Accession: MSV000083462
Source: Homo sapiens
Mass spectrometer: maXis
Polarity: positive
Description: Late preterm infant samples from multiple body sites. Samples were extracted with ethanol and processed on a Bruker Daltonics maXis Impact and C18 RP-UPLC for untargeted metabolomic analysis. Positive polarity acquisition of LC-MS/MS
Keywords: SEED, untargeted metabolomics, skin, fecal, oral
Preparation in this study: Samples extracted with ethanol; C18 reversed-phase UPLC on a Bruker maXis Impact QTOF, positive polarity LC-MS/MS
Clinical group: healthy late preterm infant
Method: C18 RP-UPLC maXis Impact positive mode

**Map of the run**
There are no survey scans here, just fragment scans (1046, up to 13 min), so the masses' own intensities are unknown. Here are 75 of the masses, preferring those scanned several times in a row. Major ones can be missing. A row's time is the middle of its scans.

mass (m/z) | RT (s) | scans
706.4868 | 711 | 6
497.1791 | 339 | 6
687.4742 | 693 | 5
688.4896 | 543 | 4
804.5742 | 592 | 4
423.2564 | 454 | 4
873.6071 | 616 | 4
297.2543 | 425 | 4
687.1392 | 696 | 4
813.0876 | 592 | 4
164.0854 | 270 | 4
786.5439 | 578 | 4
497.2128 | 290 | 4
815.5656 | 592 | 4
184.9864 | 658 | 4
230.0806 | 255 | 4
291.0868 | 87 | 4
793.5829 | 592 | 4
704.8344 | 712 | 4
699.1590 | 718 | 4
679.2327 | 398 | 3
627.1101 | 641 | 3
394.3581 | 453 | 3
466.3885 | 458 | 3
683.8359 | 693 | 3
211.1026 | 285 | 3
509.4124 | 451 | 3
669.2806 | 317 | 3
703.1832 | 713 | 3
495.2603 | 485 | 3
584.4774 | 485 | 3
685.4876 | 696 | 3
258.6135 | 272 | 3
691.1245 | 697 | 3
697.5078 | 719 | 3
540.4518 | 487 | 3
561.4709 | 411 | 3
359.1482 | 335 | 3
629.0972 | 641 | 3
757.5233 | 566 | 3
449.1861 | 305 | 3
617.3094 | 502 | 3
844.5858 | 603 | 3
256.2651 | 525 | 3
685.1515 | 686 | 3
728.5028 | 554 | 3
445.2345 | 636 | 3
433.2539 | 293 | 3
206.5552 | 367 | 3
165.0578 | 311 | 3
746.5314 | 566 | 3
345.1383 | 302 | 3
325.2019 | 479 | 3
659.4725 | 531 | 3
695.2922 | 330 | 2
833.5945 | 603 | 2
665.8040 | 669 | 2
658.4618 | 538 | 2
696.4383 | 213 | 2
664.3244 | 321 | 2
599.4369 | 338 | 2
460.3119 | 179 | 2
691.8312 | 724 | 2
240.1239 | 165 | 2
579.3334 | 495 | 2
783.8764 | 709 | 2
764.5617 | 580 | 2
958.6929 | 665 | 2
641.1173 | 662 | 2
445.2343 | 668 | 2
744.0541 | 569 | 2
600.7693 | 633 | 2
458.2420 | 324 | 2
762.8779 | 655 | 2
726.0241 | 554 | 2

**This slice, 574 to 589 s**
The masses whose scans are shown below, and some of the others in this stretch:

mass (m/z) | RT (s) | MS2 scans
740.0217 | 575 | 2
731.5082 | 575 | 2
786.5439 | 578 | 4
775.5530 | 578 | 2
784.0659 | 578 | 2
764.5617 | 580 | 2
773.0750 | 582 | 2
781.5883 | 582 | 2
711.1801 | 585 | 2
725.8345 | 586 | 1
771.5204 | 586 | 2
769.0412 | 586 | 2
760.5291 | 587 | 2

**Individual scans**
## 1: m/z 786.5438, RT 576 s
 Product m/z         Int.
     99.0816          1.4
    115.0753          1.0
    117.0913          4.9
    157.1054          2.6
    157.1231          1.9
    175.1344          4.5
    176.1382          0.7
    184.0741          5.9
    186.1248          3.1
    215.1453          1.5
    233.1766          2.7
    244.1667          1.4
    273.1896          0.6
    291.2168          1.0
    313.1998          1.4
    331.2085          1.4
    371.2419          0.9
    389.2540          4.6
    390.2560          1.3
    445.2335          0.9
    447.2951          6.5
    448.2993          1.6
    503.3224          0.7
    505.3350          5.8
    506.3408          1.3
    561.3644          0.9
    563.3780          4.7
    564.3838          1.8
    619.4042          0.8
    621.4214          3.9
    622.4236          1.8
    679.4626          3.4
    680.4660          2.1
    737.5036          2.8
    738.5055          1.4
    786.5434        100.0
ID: Tentative composition C44H78NNaO7P+. Another ion of the same compound would help confirm this. (p = 0.76)

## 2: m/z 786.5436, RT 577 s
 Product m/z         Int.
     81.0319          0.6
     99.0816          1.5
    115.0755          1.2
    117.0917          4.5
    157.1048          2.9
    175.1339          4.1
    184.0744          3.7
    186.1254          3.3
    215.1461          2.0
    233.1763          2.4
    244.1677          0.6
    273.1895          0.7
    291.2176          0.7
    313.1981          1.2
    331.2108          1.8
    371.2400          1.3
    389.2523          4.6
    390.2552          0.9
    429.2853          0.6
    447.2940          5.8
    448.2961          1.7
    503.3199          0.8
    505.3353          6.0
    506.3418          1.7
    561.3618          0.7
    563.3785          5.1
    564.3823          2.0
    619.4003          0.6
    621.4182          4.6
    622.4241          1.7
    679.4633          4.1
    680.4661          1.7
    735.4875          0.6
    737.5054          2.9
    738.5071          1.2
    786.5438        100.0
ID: Probably PC O-36:6, C44H78NO7P, as [M+Na]+. Another ion of the same compound would help confirm this. (p = 0.75)

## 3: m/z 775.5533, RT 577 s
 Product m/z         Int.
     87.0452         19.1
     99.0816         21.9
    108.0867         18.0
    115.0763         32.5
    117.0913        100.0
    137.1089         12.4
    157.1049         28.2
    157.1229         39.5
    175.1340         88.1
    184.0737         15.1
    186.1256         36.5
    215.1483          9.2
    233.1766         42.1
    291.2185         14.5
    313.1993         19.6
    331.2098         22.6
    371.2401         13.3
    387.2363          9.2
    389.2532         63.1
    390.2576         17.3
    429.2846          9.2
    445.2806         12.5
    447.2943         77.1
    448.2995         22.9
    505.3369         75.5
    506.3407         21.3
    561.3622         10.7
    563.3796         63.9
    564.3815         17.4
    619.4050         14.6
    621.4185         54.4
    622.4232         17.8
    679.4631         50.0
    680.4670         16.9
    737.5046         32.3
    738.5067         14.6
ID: Fragments with one fitting formula: 137.1089 C8H13N2+, 115.0763 C6H11O2+, 99.0816 C6H11O+, 87.0452 C4H7O2+.

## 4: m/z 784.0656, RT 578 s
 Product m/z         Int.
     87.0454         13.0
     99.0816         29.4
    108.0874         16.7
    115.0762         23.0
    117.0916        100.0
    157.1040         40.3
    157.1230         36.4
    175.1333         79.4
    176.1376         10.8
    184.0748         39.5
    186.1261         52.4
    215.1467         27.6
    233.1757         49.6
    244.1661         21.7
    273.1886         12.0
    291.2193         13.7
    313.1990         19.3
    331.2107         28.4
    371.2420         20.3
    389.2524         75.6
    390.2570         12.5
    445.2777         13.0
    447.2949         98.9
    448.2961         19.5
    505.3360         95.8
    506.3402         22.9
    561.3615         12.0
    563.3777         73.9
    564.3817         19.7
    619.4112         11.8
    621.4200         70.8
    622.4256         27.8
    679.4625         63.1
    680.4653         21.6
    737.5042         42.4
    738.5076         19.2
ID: Fragments with one fitting formula: 115.0762 C6H11O2+, 99.0816 C6H11O+, 87.0454 C4H7O2+.

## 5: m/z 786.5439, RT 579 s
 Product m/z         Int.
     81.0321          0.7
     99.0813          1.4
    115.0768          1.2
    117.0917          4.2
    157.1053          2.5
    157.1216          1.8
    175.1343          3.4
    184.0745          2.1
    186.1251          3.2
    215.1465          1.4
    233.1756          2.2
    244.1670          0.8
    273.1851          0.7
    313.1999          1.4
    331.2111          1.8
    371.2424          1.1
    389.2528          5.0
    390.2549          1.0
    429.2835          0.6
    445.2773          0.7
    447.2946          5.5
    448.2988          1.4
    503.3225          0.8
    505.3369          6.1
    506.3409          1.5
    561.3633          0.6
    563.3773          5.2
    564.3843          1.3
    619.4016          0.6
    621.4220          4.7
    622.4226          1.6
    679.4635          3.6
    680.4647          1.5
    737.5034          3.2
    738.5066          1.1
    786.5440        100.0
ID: Tentative composition C44H78NNaO7P+. Another ion of the same compound would help confirm this.

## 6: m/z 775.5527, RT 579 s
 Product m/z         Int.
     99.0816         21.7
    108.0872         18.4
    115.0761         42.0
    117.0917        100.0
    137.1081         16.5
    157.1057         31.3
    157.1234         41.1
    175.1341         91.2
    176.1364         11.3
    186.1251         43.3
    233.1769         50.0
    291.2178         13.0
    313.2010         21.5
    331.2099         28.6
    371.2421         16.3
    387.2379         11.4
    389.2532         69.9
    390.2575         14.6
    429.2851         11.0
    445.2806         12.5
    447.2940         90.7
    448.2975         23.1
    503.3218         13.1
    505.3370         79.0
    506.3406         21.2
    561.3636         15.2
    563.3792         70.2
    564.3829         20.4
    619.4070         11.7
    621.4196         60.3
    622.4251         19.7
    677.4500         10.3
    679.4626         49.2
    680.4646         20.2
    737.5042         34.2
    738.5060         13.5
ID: Fragments with one fitting formula: 157.1234 C9H17O2+, 137.1081 C8H13N2+, 99.0816 C6H11O+.

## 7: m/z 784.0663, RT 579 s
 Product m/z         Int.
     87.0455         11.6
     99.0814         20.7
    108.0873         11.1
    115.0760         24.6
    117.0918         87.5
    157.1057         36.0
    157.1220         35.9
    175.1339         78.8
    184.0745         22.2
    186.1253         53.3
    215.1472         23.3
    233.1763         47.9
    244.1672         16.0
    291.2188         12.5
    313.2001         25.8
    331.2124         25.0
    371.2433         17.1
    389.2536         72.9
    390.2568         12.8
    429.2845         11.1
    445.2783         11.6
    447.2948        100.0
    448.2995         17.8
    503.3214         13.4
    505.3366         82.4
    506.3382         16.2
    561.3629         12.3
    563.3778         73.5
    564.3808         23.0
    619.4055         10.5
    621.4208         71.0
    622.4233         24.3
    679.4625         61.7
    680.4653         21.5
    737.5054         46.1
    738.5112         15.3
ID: Fragments with one fitting formula: 99.0814 C6H11O+, 87.0455 C4H7O2+.

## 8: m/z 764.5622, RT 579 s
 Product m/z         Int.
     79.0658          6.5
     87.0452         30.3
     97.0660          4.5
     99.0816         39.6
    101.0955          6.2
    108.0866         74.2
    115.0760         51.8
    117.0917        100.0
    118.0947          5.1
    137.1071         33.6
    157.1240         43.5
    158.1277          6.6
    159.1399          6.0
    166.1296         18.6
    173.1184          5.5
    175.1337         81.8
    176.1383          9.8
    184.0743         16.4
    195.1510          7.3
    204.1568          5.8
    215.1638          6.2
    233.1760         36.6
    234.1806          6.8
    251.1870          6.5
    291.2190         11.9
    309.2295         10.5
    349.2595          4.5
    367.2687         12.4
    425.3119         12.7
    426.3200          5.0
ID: Comes out with scan 2, and the two masses fit one molecule, C44H78NO7P, as [M+Na]+ there and [M+H]+ here. A weak lead: PC O-36:6, C44H78NO7P, [M+H]+. This scan alone may not settle the call. (p = 0.69)

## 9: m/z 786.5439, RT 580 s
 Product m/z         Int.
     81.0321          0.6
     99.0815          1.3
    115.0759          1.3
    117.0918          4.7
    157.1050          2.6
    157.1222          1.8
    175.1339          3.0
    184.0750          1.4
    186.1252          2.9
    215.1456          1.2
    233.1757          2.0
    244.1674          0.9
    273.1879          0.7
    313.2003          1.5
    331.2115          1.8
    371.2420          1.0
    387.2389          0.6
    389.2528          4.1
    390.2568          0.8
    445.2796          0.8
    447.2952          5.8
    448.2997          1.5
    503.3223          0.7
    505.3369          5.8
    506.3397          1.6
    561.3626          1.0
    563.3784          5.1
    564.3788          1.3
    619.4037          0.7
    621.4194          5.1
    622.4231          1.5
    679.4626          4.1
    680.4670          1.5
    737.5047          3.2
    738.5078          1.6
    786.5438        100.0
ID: Tentative composition C44H78NNaO7P+. Another ion of the same compound would help confirm this.

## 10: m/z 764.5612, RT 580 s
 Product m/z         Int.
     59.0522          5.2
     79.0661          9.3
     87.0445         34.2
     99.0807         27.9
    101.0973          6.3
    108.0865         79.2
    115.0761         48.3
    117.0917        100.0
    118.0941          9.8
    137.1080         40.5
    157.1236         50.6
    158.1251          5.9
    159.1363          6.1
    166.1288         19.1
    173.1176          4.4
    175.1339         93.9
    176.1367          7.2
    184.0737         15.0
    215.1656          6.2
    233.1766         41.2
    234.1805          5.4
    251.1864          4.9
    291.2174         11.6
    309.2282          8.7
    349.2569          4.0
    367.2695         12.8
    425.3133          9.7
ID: Comes out with scan 2, and together they fit one molecule, C44H78NO7P, as [M+Na]+ there and [M+H]+ here. Probably PC O-36:6, C44H78NO7P, as [M+H]+. This scan alone may not settle the call. (p = 0.74)

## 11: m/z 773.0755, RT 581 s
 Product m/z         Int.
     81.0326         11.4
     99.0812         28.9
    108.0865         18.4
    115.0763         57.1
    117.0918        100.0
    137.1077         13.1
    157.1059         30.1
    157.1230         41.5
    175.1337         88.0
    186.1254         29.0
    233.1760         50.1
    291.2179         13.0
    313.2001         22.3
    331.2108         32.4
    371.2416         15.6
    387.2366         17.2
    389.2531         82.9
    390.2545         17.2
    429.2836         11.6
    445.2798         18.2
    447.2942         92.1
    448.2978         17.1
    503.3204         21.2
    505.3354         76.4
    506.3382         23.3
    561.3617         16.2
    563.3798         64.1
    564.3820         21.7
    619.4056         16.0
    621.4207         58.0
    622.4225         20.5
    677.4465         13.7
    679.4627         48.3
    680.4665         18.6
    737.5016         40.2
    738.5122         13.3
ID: Fragments with one fitting formula: 137.1077 C8H13N2+, 115.0763 C6H11O2+.

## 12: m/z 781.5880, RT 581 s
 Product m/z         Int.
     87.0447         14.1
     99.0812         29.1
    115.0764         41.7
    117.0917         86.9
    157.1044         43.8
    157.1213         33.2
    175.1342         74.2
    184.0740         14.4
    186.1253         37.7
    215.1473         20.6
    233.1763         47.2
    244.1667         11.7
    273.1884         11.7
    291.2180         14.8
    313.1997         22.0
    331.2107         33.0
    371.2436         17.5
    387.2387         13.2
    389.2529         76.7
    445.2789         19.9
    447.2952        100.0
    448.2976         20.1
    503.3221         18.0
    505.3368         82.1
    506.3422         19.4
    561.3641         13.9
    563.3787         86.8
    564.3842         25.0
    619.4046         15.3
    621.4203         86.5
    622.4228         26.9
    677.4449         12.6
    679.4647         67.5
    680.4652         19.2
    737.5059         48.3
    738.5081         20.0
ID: Elutes with scan 2, and the two masses fit one molecule, C44H78NO7P, as [M+Na]+ there and [M+NH4]+ here. Going by this scan only: Fragments with one fitting formula: 115.0764 C6H11O2+, 99.0812 C6H11O+, 87.0447 C4H7O2+.

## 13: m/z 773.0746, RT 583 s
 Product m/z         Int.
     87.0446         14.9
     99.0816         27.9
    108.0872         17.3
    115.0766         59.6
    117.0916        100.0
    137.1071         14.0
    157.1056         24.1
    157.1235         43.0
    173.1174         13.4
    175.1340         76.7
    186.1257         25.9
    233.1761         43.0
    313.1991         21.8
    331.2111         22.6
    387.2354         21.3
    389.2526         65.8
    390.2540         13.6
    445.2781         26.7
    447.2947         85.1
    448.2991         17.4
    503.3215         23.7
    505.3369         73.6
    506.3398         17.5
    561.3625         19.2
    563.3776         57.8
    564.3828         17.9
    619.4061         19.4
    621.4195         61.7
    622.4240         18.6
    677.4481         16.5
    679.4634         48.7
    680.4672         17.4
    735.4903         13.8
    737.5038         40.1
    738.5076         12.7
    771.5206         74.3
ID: Fragments with one fitting formula: 157.1235 C9H17O2+, 115.0766 C6H11O2+, 99.0816 C6H11O+, 87.0446 C4H7O2+.

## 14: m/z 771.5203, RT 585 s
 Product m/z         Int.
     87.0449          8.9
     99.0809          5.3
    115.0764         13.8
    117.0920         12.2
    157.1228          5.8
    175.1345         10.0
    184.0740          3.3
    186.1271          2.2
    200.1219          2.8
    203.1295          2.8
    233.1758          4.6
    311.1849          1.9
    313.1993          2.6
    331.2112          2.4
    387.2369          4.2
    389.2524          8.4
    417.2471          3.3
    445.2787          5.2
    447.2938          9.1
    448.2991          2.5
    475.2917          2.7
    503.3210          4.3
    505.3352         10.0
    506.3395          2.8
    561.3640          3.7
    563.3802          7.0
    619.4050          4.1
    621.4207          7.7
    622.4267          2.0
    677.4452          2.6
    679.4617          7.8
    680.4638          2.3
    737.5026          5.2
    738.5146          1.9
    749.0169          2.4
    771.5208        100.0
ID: Tentative composition C42H76O10P+.

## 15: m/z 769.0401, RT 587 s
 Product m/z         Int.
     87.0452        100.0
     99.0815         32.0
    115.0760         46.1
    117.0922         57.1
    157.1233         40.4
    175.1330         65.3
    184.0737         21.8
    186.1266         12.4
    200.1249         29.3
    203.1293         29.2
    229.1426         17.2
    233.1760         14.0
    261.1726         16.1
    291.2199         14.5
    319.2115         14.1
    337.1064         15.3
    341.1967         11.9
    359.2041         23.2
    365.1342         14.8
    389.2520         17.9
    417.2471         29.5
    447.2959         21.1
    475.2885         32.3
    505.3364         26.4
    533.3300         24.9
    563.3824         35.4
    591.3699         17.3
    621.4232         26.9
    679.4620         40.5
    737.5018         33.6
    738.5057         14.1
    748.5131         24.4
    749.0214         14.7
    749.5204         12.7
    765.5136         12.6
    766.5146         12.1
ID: Fragments with one fitting formula: 157.1233 C9H17O2+, 117.0922 C6H13O2+, 99.0815 C6H11O+, 87.0452 C4H7O2+.

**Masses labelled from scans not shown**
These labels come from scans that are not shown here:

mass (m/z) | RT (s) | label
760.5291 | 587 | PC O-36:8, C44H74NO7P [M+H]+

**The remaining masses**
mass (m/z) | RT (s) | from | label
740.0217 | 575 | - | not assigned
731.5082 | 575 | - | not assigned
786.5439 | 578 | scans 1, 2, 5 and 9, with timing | probably [M+Na]+ of the molecule that gives 764.5617 (likely PC O-36:6)
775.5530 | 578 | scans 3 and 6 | not assigned
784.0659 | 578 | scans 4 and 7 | not assigned
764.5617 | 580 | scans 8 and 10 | likely PC O-36:6, C44H78NO7P [M+H]+
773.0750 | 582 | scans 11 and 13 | not assigned
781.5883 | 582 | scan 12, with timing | probably [M+NH4]+ of the molecule that gives 764.5617 (likely PC O-36:6)
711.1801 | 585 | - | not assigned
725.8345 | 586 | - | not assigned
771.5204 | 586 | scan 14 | tentatively C42H76O10P+
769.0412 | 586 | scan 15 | not assigned

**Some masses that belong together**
- At 580 s, 3 masses probably come from one molecule, likely PC O-36:6 (C44H78NO7P): 764.5617 [M+H]+, 786.5439 [M+Na]+ and 781.5883 [M+NH4]+.